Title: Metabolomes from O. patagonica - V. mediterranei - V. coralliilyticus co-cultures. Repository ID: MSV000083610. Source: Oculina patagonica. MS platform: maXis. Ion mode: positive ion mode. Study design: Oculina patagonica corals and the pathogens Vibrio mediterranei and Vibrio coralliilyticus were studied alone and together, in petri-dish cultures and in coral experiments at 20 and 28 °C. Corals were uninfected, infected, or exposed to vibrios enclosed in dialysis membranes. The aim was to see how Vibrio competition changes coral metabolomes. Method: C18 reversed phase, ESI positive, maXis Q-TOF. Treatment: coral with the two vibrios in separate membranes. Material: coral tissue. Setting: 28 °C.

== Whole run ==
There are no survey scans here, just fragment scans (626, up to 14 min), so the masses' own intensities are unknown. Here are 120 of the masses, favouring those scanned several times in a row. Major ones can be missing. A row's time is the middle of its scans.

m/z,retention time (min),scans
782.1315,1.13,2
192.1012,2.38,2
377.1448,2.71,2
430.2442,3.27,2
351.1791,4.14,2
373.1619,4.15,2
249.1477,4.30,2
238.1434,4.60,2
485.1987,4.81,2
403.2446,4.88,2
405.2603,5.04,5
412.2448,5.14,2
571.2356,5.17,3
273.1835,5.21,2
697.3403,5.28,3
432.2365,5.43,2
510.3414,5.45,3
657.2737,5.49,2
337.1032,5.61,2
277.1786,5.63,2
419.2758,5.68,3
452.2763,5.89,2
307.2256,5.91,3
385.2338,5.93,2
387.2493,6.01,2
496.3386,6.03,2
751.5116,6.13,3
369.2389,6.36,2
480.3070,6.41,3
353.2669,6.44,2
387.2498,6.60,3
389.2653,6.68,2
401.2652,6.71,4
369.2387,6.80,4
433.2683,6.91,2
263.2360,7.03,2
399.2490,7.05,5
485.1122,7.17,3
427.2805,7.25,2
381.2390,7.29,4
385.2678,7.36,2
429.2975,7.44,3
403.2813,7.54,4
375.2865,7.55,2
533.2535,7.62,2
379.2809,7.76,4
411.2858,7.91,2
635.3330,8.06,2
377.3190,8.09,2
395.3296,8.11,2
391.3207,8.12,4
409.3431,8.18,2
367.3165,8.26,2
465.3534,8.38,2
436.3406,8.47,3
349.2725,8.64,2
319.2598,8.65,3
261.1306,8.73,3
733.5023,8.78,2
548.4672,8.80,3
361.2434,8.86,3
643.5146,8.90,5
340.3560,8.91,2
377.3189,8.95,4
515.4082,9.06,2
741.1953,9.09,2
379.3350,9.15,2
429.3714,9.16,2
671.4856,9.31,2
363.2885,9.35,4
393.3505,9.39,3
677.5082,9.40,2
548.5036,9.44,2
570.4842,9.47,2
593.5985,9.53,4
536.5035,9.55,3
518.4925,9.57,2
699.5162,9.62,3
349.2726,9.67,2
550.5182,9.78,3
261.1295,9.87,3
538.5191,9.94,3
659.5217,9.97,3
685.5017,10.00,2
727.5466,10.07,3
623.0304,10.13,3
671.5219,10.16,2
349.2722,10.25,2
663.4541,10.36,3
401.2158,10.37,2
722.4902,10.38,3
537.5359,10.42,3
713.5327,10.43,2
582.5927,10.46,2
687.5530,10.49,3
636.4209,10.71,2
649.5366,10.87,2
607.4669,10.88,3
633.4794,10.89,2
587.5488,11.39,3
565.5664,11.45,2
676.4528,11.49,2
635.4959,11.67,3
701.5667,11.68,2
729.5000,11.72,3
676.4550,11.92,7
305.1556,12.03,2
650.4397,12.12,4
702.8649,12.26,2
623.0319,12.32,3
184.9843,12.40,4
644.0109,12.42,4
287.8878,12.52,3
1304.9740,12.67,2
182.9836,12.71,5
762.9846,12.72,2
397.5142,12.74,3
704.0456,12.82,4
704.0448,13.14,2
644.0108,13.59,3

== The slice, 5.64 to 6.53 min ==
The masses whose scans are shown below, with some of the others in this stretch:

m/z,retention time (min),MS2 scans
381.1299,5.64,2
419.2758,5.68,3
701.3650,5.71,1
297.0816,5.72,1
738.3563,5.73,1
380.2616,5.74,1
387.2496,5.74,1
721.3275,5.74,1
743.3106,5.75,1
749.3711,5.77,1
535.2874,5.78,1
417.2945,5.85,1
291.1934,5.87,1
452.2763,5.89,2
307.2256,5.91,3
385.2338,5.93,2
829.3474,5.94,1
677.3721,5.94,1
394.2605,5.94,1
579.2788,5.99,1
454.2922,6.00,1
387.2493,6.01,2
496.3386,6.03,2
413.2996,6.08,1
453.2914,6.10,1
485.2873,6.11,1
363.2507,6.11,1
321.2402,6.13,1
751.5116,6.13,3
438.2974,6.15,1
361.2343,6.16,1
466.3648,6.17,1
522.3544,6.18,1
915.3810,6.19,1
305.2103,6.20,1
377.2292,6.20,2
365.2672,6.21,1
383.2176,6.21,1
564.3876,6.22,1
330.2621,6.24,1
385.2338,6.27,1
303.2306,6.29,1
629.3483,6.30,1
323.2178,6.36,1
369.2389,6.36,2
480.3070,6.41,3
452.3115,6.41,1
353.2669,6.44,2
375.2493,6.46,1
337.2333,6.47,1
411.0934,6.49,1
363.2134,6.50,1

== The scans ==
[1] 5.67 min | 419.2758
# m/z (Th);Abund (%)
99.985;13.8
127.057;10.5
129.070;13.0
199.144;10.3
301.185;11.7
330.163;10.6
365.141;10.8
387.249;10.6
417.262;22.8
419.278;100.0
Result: Precursor loses CH4O to 387.249. Low-mass fragments fit 129.070 C10H9+. No confident formula. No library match.

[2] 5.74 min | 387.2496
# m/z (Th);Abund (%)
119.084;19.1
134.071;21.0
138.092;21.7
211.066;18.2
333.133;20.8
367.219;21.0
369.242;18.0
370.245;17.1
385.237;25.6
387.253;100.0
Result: Best ion formula, uncertain: C24H35O4+. The call may need more than this one scan. Some main peaks are unassigned, so the spectrum may be mixed.

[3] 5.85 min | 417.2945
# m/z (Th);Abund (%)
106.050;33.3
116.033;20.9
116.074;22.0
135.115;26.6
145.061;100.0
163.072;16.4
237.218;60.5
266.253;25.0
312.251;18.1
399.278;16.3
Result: Best ion formula, uncertain: C21H41N2O6+. The call may need more than this one scan.

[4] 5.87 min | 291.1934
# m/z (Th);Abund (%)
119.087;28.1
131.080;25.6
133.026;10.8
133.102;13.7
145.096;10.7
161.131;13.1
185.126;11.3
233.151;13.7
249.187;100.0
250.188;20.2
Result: No confident formula. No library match.

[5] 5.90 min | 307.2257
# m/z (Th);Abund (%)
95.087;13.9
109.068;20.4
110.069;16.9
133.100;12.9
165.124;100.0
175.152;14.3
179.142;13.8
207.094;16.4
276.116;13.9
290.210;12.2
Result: Best ion formula, uncertain: C19H31O3+. This scan alone may not settle the call. Some main peaks are unassigned, so the spectrum may be mixed.

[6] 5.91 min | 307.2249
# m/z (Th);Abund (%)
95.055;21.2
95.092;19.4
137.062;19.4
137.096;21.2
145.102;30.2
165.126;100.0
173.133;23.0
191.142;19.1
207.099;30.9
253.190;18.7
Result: Best ion formula, uncertain: C19H31O3+. Some main peaks are unassigned, so the spectrum may be mixed.

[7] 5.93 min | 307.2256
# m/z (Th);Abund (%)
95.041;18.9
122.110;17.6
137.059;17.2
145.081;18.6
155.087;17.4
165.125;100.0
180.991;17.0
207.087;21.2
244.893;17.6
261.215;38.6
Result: Best ion formula, uncertain: C19H31O3+. This scan alone may not settle the call. Some main peaks are unassigned, so the spectrum may be mixed.

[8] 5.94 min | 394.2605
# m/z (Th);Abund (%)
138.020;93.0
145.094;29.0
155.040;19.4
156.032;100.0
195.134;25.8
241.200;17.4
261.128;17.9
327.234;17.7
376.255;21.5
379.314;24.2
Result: Best ion formula, uncertain: C22H36NO5+. Some main peaks are unassigned, so the spectrum may be mixed.

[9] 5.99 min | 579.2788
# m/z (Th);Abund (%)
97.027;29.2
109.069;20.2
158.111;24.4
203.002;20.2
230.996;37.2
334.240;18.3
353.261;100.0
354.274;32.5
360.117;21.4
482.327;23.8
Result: The ion is C25H48NaO11S+. This ion alone may not settle the call.

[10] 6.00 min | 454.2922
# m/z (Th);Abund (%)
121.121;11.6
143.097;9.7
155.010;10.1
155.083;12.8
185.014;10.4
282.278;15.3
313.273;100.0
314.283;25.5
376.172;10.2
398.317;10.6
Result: Best ion formula, uncertain: C21H45NO7P+.
Fragment ions: 313.273 C19H37O3+; 282.278 C18H36NO+; 155.083 C5H16O3P+; 155.010 C3H8O5P+

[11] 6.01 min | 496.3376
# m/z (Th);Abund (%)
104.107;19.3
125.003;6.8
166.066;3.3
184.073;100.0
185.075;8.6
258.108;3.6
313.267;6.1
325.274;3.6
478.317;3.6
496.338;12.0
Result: lysophosphatidylcholine; LPC 16:0; C24H50NO7P; [M+H]+.
Fragment ions: 496.338 precursor; 184.073 C5H15NO4P+; 104.107 C5H14NO+

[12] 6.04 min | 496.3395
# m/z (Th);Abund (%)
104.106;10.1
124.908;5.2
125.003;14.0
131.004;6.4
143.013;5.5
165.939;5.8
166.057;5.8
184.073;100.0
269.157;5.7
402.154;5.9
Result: Level 3: LPC 16:0 | C24H50NO7P | [M+H]+.
Fragment ions: 184.073 C5H15NO4P+; 104.106 C5H14NO+

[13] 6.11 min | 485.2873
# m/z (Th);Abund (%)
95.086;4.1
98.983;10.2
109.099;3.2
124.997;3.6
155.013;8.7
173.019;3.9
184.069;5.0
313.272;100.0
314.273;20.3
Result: Level 3: C22H45O9P | [M+H]+ | LPG 16:0 or isomer.
Fragment ions: 313.272 C19H37O3+

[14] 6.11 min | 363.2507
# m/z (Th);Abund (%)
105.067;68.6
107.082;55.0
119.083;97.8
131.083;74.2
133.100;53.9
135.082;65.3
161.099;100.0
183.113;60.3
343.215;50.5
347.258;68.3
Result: Best ion formula, uncertain: C22H35O4+. The call may need more than this one scan. Some main peaks are unassigned, so the spectrum may be mixed.

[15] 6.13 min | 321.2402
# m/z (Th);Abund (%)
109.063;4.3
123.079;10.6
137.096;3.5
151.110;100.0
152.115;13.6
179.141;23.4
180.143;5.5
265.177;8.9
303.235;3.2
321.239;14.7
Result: Best ion formula, uncertain: C20H33O3+. This scan alone may not settle the call.

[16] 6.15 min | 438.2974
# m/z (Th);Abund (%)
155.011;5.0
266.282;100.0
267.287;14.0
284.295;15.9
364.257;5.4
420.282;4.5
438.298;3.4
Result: LPE O-16:1, C21H44NO6P, [M+H]+ (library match). Double-bond position and branching are not determined.
Fragment ions: 438.298 precursor; 284.295 C18H38NO+; 155.011 C3H8O5P+

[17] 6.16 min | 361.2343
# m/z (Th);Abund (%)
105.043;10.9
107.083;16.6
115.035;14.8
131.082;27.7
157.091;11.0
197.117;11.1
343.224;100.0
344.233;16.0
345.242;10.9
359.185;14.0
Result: Best ion formula, uncertain: C20H34NaO4+.
Fragment ions: 343.224 C20H32NaO3+ (H2O lost); 197.117 C11H17O3+

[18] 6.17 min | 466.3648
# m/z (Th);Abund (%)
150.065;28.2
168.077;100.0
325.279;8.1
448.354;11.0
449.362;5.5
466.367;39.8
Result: Precursor loses H2O to 448.354. Formula candidates: C26H48N3O4+, score 0.50. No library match.

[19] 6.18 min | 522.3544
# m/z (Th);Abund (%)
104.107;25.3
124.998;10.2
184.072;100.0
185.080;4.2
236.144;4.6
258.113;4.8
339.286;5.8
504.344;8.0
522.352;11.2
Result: Lipid: LPC 18:1 (C26H52NO7P, [M+H]+).
Fragment ions: 522.352 precursor; 504.344 C26H51NO6P+ (H2O lost); 236.144 C17H18N+; 185.080 C9H13O4+; 104.107 C5H14NO+

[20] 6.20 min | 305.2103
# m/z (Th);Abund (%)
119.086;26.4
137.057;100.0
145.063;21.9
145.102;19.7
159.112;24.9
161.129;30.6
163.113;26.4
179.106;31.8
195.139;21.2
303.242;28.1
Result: Best ion formula, uncertain: C19H29O3+. Some main peaks are unassigned, so the spectrum may be mixed.

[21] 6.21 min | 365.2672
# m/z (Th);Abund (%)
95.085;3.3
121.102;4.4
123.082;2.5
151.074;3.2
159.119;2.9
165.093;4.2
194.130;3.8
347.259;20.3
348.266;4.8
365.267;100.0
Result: Best ion formula, uncertain: C22H37O4+.
Fragment ions: 365.267 precursor; 347.259 C22H35O3+ (H2O lost); 151.074 C9H11O2+; 121.102 C9H13+; 95.085 C7H11+

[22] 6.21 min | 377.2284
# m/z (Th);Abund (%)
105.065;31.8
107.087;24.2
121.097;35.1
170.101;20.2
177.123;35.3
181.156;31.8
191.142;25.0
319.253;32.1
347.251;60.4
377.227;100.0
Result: Low-mass fragments fit 107.087 C8H11+, 105.065 C3H9N2O2+. No confident formula. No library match.

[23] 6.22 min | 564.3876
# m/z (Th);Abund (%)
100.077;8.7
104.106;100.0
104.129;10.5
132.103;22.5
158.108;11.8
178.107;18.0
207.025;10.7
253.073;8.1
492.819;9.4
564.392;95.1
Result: [M+H]+ of C32H53NO7; probably LDGCC 22:5, CCC=CCC=CCC=CCC=CCC=CCCCCCC(=O)OCC(O)COC(OCC[N+](C)(C)C)C(=O)[O-] or a near isomer.
Fragment ions: 564.392 precursor; 178.107 C7H16NO4+; 132.103 C6H14NO2+; 104.106 C5H14NO+; 100.077 C5H10NO+
Possible structures for C32H53NO7 [M+H]+ (probability): 17% LDGCC 22:5, CCC=CCC=CCC=CCC=CCC=CCCCCCC(=O)OCC(O)COC(OCC[N+](C)(C)C)C(=O)[O-]; 83% something else

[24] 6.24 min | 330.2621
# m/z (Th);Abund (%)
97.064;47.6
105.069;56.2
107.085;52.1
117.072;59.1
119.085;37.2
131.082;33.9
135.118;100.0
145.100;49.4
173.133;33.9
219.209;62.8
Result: Best ion formula, uncertain: C18H36NO4+.

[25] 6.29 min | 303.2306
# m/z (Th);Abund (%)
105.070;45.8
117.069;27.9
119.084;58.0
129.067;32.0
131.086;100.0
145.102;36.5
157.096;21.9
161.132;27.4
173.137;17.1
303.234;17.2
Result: The ion is C20H31O2+.

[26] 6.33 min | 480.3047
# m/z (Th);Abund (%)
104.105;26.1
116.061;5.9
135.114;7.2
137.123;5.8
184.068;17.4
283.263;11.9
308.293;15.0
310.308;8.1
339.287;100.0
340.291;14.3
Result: Best ion formula, uncertain: C23H47NO7P+.
Fragment ions: 339.287 C21H39O3+; 308.293 C20H38NO+; 283.263 C18H35O2+

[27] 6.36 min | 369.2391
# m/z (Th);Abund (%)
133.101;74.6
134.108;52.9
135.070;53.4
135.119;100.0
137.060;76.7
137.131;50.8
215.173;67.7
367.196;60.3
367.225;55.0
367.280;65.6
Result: Best ion formula, uncertain: C19H33N2O5+. The call may need more than this one scan.

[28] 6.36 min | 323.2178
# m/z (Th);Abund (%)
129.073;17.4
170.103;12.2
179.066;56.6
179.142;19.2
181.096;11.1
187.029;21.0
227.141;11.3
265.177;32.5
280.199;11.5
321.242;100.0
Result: No confident formula. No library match.

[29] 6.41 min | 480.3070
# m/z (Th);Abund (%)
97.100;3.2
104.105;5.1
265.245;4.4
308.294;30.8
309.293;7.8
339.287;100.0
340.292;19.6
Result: Level 3: LPE 18:1 | C23H46NO7P | [M+H]+. Double-bond position and branching are not determined.
Fragment ions: 339.287 C21H39O3+; 308.294 C20H38NO+

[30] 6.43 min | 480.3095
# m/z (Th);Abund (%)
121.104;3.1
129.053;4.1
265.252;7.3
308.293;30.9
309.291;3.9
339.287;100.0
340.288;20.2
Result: LPE 18:1, C23H46NO7P, [M+H]+; lysophosphatidylethanolamine by its class-specific fragments.
Fragment ions: 339.287 C21H39O3+; 308.293 C20H38NO+; 265.252 C18H33O+

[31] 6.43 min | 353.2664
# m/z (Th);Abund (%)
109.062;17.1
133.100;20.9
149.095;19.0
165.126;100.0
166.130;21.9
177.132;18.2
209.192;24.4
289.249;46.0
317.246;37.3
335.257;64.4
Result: The ion is C21H37O4+. This scan alone may not settle the call.
Fragment ions: 335.257 C21H35O3+ (H2O lost); 317.246 C21H33O2+ (2 H2O lost); 209.192 C14H25O+; 165.126 C11H17O+; 149.095 C10H13O+; 133.100 C10H13+

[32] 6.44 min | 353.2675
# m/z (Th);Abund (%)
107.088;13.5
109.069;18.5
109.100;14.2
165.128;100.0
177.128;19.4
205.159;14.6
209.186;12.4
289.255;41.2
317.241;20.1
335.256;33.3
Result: The ion is C21H37O4+.
Fragment ions: 335.256 C21H35O3+ (H2O lost); 289.255 C20H33O+ (CH2O2 + H2O lost); 205.159 C14H21O+; 177.128 C12H17O+; 165.128 C11H17O+; 109.100 C8H13+

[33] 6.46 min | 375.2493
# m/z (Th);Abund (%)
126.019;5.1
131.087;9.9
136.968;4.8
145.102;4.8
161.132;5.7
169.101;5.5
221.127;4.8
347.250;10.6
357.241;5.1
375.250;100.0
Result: The ion is C21H36NaO4+. This ion alone may not settle the call.

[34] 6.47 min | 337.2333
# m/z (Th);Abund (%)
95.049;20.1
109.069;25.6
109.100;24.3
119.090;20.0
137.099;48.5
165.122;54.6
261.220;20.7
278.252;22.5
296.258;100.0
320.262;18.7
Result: No confident formula. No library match.

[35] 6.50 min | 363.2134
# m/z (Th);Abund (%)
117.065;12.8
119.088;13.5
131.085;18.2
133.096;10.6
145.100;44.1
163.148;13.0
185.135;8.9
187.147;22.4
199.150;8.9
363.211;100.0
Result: Low-mass fragments fit 133.096 C5H13N2O2+, 117.065 C4H9N2O2+. No confident formula. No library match.

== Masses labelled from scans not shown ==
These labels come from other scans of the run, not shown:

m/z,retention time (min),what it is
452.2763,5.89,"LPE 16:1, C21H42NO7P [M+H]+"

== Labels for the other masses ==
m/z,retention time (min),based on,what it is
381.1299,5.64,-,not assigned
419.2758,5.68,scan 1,not assigned
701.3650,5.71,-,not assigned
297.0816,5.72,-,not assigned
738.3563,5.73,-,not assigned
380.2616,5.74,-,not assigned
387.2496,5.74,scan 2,tentatively C24H35O4+ (the spectrum may be mixed)
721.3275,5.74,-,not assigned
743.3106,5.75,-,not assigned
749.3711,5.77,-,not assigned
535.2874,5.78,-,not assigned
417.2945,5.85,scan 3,tentatively C21H41N2O6+
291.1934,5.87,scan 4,not assigned
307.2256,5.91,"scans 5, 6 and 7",tentatively C19H31O3+ (the spectrum may be mixed)
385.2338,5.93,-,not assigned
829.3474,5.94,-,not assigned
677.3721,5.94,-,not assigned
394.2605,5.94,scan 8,tentatively C22H36NO5+ (the spectrum may be mixed)
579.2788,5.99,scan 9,probably C25H48NaO11S+
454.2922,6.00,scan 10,tentatively C21H45NO7P+
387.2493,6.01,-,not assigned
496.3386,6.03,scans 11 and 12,"LPC 16:0, C24H50NO7P [M+H]+"
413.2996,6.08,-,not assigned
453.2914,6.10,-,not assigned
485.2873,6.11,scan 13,"tentatively LPG 16:0 or an isomer, C22H45O9P [M+H]+"
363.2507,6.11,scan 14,tentatively C22H35O4+ (the spectrum may be mixed)
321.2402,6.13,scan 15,tentatively C20H33O3+
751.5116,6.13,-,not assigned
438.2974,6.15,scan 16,"putatively LPE O-16:1, C21H44NO6P [M+H]+"
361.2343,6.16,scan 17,tentatively C20H34NaO4+
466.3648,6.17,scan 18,not assigned
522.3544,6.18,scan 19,"LPC 18:1, C26H52NO7P [M+H]+"
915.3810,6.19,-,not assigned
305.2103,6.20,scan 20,tentatively C19H29O3+ (the spectrum may be mixed)
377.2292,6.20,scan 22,not assigned
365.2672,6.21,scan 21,tentatively C22H37O4+
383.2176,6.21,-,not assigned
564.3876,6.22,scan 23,"likely LDGCC 22:5 or an isomer, C32H53NO7 [M+H]+"
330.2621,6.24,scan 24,tentatively C18H36NO4+
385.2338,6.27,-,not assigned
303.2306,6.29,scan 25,probably C20H31O2+
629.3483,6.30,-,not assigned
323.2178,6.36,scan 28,not assigned
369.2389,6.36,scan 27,tentatively C19H33N2O5+
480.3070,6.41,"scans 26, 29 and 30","LPE 18:1, C23H46NO7P [M+H]+"
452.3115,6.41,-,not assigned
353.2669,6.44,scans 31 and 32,probably C21H37O4+
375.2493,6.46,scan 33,probably C21H36NaO4+
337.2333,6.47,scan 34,not assigned
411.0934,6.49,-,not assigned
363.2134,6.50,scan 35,not assigned